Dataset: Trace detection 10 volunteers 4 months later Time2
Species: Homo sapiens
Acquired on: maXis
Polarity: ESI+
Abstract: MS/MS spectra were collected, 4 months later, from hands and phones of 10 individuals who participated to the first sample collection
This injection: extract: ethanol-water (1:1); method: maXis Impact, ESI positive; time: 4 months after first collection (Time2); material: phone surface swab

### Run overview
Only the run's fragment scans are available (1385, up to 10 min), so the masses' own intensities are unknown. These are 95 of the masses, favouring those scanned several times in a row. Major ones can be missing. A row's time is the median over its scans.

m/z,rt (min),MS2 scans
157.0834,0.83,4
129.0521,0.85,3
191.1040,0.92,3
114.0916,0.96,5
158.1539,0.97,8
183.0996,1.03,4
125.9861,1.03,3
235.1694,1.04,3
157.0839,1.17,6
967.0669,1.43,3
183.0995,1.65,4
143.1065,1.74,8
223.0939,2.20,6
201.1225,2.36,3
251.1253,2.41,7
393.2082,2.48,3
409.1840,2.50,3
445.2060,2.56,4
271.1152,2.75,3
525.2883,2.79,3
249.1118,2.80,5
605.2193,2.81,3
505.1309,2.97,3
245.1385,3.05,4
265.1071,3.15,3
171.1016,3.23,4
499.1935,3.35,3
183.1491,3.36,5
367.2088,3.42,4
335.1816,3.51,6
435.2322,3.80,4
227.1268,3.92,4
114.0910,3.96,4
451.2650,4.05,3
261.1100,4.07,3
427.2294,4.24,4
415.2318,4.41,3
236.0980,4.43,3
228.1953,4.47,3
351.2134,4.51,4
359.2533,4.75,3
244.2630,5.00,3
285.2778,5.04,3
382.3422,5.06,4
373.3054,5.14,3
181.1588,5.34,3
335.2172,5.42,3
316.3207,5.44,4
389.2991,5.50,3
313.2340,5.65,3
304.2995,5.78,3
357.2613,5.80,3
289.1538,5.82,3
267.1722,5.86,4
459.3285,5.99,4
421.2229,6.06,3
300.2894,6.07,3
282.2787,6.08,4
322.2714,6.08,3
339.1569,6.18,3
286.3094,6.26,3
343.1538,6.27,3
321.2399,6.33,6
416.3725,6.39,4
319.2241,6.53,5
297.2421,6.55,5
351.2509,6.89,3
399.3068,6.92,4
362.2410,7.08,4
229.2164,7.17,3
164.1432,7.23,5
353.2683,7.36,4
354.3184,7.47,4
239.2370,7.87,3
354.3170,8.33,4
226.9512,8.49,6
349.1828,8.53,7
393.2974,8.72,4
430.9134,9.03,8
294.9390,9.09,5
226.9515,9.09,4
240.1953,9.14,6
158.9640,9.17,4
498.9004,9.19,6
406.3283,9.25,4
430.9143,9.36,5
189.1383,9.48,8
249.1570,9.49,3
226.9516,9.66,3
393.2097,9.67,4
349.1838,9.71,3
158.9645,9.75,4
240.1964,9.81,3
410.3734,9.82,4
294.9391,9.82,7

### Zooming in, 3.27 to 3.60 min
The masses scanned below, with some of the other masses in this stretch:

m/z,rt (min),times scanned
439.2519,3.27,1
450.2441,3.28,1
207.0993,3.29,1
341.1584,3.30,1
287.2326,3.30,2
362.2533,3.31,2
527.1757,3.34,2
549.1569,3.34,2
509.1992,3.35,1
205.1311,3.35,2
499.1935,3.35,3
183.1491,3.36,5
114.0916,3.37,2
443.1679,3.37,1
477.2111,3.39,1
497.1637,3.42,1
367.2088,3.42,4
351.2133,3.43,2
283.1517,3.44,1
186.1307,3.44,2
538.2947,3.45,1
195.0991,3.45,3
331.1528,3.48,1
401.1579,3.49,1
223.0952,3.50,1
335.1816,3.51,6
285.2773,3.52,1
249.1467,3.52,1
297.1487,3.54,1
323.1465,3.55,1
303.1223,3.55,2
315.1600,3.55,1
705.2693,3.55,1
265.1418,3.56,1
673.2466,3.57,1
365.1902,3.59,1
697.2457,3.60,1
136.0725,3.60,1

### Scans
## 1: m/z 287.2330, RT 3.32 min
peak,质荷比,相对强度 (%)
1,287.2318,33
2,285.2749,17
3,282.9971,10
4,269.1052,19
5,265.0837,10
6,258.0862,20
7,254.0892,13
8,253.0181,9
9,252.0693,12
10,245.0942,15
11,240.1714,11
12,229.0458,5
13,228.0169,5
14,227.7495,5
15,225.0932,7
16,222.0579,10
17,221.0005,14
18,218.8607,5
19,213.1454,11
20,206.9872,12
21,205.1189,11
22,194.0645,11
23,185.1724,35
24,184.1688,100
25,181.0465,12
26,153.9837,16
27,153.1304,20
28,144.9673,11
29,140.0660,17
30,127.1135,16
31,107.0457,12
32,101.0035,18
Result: Best ion formula, uncertain: C15H31N2O3+. Some main peaks are unassigned, so the spectrum may be mixed.

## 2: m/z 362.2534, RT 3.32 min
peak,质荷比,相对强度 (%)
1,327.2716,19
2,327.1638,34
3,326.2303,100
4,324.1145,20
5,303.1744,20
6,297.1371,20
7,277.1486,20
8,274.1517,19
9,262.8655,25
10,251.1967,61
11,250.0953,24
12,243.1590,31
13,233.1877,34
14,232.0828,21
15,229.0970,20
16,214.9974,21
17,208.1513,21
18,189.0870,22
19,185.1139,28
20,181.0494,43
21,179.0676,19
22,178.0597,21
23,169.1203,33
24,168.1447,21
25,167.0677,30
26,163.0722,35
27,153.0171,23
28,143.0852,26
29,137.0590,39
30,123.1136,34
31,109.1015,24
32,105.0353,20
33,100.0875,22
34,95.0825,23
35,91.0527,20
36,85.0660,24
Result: Best ion formula, uncertain: C18H36NO6+. This scan alone may not settle the call. Some main peaks are unassigned, so the spectrum may be mixed.

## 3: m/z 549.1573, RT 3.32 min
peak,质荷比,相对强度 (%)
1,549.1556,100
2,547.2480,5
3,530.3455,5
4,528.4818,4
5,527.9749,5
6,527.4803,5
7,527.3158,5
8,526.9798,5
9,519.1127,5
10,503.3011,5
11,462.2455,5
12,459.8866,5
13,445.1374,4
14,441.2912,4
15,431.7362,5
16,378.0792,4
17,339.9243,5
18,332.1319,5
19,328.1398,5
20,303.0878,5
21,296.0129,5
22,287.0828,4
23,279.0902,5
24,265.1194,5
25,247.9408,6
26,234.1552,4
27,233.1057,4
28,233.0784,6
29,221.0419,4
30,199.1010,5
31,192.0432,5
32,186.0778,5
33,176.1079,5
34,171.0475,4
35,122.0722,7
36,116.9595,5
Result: Best ion formula, uncertain: C24H30NaO13+. Another ion of the same compound would help confirm this.

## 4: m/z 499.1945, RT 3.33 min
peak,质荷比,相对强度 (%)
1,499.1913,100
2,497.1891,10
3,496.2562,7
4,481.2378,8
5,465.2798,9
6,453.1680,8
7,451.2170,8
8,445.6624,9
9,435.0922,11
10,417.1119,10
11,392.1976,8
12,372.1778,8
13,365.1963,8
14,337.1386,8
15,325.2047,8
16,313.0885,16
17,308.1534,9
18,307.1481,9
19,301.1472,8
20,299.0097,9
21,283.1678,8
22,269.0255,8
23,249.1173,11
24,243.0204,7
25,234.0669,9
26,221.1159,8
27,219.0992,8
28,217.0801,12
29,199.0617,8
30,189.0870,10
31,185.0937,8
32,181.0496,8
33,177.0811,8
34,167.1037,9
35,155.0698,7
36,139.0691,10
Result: Best ion formula, uncertain: C25H32NaO9+. Another ion of the same compound would help confirm this.
Peaks: 417.1119 C19H22NaO9+ | 337.1386 C19H22NaO4+ | 301.1472 C11H25O9+ | 199.0617 C9H11O5+ | 189.0870 C10H14NaO2+ | 181.0496 C9H9O4+ | 167.1037 C8H16NaO2+ | 155.0698 C8H11O3+

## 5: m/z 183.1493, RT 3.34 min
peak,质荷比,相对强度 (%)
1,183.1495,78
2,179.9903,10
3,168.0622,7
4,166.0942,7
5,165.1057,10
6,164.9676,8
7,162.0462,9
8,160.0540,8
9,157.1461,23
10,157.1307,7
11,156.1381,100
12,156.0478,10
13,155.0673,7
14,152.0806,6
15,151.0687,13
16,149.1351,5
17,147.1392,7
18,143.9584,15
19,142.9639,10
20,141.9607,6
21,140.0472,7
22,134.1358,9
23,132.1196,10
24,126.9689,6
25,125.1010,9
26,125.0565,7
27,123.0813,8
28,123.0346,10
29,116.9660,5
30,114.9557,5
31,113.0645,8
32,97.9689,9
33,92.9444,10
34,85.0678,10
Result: C10H19N2O+; most likely C10H18N2O as [M+H]+. No structure assigned. This scan alone may not settle the call.
Peaks: 183.1495 precursor | 156.1381 C9H18NO+ | 123.0813 C8H11O+

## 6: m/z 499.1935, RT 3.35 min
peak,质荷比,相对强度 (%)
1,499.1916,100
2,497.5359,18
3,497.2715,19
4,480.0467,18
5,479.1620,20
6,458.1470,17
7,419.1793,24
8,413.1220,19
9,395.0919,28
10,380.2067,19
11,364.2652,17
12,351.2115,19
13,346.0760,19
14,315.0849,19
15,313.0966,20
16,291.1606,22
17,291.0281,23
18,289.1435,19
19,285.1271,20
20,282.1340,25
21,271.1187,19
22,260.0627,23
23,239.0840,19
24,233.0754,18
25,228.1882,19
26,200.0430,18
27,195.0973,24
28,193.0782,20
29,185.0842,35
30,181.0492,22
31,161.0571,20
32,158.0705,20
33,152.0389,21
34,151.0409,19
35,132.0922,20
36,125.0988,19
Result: Best ion formula, uncertain: C25H32NaO9+. Another ion of the same compound would help confirm this. Some main peaks are unassigned, so the spectrum may be mixed.

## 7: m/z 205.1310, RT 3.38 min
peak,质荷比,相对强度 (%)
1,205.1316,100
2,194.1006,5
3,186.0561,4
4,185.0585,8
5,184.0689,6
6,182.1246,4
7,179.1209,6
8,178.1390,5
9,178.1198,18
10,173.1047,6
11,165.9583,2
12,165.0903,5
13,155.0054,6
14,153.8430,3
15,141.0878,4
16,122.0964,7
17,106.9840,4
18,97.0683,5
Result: Appears at about the same time as scan 5, and together they fit one molecule, C10H18N2O, as [M+H]+ there and [M+Na]+ here. That would make the ion C10H18N2NaO+.

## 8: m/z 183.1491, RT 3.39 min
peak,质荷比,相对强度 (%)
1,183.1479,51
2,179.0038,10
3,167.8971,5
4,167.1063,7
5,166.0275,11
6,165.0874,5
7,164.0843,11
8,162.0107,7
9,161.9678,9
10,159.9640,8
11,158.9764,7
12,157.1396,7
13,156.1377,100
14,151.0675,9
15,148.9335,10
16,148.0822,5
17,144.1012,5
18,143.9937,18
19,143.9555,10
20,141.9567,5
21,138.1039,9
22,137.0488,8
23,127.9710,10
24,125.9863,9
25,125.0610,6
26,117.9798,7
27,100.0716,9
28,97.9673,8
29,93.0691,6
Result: C10H19N2O+; most likely C10H18N2O as [M+H]+. No structure assigned. This scan alone may not settle the call.
Peaks: 183.1479 precursor | 156.1377 C9H18NO+ | 93.0691 C7H9+

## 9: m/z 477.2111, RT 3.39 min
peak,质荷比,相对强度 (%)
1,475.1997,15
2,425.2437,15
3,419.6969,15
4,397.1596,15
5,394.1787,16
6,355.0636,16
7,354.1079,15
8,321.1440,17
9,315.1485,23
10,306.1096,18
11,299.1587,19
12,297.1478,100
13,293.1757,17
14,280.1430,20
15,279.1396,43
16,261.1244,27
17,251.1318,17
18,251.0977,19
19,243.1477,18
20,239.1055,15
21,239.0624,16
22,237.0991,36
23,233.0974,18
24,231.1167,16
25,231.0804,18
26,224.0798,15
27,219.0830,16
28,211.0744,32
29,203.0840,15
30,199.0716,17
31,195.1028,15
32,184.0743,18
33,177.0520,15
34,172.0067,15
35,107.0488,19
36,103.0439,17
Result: C25H33O9+; most likely C25H32O9 as [M+H]+. No structure assigned. This scan alone may not settle the call.
Peaks: 397.1596 C23H25O6+ | 297.1478 C19H21O3+ | 293.1757 C17H25O4+ | 279.1396 C19H19O2+ | 261.1244 C19H17O+ | 239.1055 C16H15O2+ | 237.0991 C9H17O7+ | 233.0974 C17H13O+ | 231.1167 C18H15+ | 231.0804 C17H11O+ | 211.0744 C14H11O2+ | 203.0840 C16H11+ | 195.1028 C11H15O3+ | 107.0488 C7H7O+

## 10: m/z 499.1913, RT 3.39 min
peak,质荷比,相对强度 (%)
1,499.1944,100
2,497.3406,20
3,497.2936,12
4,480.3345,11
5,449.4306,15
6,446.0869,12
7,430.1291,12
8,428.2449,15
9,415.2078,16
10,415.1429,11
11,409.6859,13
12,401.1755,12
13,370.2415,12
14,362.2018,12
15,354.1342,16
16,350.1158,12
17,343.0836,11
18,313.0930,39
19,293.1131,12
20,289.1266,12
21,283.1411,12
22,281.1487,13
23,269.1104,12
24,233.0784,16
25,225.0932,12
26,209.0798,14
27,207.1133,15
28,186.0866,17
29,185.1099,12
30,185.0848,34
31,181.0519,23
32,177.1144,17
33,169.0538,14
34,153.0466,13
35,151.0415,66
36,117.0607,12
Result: Appears at about the same time as scan 9, and the two masses fit one molecule, C25H32O9, as [M+H]+ there and [M+Na]+ here. So this ion is probably C25H32NaO9+.

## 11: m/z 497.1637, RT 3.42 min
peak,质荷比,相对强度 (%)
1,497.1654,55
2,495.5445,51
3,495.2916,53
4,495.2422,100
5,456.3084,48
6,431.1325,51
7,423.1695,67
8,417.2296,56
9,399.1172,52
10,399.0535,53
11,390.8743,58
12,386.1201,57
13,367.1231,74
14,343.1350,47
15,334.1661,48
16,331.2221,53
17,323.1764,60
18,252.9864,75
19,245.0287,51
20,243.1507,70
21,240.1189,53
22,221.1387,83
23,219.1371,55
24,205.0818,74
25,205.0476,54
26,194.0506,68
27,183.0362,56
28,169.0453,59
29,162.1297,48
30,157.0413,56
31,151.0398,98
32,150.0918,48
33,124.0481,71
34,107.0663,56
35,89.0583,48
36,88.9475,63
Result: Best ion formula, uncertain: C23H29O12+. This scan alone may not settle the call. Some main peaks are unassigned, so the spectrum may be mixed.

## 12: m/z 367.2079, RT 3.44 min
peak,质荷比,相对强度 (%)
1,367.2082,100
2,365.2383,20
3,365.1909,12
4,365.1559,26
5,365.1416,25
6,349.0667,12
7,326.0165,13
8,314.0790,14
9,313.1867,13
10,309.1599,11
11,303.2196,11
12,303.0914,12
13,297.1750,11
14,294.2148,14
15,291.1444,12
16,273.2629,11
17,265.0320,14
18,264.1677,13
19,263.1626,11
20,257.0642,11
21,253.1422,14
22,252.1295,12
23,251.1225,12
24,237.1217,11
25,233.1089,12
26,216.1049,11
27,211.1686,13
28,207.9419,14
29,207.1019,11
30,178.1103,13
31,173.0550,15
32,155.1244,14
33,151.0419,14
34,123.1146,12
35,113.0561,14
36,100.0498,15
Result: Best ion formula, uncertain: C18H32NaO6+. Another ion of the same compound would help confirm this. Some main peaks are unassigned, so the spectrum may be mixed.

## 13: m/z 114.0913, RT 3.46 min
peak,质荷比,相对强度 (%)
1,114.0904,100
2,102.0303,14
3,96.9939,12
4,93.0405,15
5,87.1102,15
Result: Best ion formula, uncertain: C6H12NO+.

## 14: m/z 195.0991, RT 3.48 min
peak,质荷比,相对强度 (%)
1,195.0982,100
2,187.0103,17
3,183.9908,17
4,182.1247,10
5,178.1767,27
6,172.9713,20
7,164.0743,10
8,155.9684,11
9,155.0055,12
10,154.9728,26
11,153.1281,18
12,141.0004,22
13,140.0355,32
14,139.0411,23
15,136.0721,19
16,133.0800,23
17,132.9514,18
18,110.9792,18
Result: Best ion formula, uncertain: C9H16NaO3+. Another ion of the same compound would help confirm this. Some main peaks are unassigned, so the spectrum may be mixed.

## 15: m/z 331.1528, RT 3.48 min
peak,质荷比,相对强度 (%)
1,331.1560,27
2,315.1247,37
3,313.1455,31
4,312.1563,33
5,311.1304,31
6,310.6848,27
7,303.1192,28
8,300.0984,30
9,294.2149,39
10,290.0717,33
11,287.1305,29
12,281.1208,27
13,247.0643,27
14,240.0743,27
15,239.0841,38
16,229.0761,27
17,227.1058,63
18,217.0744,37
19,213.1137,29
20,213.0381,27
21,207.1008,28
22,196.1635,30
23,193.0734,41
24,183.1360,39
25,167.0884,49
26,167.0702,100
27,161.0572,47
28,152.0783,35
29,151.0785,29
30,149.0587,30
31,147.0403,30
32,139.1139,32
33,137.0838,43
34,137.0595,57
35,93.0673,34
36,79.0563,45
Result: Best ion formula, uncertain: C19H23O5+. This scan alone may not settle the call. Some main peaks are unassigned, so the spectrum may be mixed.

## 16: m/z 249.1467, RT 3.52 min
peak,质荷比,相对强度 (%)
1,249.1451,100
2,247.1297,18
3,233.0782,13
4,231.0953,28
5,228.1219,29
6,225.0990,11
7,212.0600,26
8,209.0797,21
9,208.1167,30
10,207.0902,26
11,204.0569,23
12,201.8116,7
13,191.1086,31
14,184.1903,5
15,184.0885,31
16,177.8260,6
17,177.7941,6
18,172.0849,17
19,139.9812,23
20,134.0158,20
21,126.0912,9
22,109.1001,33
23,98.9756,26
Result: Best ion formula, uncertain: C15H21O3+. Another ion of the same compound would help confirm this.

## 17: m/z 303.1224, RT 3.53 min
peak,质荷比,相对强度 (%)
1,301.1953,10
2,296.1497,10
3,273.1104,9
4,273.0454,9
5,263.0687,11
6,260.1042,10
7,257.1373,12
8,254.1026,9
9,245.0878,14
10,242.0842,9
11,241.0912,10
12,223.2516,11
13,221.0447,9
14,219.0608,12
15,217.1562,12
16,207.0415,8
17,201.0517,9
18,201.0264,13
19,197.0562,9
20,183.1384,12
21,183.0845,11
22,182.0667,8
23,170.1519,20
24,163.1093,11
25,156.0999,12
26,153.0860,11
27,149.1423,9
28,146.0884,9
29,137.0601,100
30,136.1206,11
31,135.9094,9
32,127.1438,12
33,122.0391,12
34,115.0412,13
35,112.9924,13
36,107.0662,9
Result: Best ion formula, uncertain: C17H19O5+. This scan alone may not settle the call. Some main peaks are unassigned, so the spectrum may be mixed.

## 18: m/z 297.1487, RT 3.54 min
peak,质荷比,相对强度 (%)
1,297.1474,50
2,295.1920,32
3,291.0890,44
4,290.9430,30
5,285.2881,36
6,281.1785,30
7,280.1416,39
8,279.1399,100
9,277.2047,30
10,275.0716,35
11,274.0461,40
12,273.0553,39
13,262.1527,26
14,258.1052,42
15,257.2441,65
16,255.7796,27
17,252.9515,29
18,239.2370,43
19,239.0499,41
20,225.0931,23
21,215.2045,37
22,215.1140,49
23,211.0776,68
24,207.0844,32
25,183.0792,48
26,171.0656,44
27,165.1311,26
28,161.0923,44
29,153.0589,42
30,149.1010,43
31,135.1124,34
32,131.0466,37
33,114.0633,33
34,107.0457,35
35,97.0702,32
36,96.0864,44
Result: Best ion formula, uncertain: C19H21O3+. Some main peaks are unassigned, so the spectrum may be mixed.

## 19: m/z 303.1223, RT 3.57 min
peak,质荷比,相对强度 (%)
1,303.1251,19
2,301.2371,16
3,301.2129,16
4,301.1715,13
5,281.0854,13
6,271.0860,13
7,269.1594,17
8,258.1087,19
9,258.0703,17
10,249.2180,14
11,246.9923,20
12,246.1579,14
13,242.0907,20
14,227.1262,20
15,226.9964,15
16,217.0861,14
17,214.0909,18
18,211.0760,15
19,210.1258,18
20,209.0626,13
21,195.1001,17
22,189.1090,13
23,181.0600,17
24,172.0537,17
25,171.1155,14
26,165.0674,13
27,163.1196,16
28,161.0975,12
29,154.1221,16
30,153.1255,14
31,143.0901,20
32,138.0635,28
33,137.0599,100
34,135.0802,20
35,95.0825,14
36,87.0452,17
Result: Best ion formula, uncertain: C17H19O5+. This scan alone may not settle the call. Some main peaks are unassigned, so the spectrum may be mixed.

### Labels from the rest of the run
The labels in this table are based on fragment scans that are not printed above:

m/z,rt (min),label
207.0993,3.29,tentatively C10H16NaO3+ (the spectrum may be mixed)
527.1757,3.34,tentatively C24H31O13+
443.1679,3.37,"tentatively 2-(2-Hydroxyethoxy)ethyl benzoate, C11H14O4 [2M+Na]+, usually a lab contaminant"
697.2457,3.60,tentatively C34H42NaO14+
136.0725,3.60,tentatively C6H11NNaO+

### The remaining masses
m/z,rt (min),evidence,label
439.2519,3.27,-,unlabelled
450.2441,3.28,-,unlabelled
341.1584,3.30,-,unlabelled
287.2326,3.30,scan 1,tentatively C15H31N2O3+ (the spectrum may be mixed)
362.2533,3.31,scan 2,tentatively C18H36NO6+ (the spectrum may be mixed)
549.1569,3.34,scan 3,tentatively C24H30NaO13+
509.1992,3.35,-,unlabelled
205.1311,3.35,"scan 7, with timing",probably [M+Na]+ of the molecule that gives 183.1491 (C10H18N2O)
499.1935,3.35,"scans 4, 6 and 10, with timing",probably [M+Na]+ of the molecule that gives 477.2111 (C25H32O9)
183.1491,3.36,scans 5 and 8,probably C10H18N2O [M+H]+
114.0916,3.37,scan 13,tentatively C6H12NO+
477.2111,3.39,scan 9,probably C25H32O9 [M+H]+
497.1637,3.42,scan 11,tentatively C23H29O12+ (the spectrum may be mixed)
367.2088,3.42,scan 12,tentatively C18H32NaO6+ (the spectrum may be mixed)
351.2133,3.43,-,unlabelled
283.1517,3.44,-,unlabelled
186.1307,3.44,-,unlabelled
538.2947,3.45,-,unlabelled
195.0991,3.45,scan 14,tentatively C9H16NaO3+ (the spectrum may be mixed)
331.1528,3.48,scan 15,tentatively C19H23O5+ (the spectrum may be mixed)
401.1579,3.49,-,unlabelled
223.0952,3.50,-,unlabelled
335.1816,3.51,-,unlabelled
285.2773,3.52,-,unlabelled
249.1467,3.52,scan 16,tentatively C15H21O3+
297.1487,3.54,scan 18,tentatively C19H21O3+ (the spectrum may be mixed)
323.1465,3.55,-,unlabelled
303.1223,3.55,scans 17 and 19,tentatively C17H19O5+ (the spectrum may be mixed)
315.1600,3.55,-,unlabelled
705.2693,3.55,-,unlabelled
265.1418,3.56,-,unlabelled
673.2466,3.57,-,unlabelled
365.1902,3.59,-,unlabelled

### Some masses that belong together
- At 3.36 min, 2 masses probably come from one molecule, C10H18N2O: 183.1491 [M+H]+ and 205.1311 [M+Na]+.
- At 3.39 min, 2 masses probably come from one molecule, C25H32O9: 477.2111 [M+H]+ and 499.1935 [M+Na]+.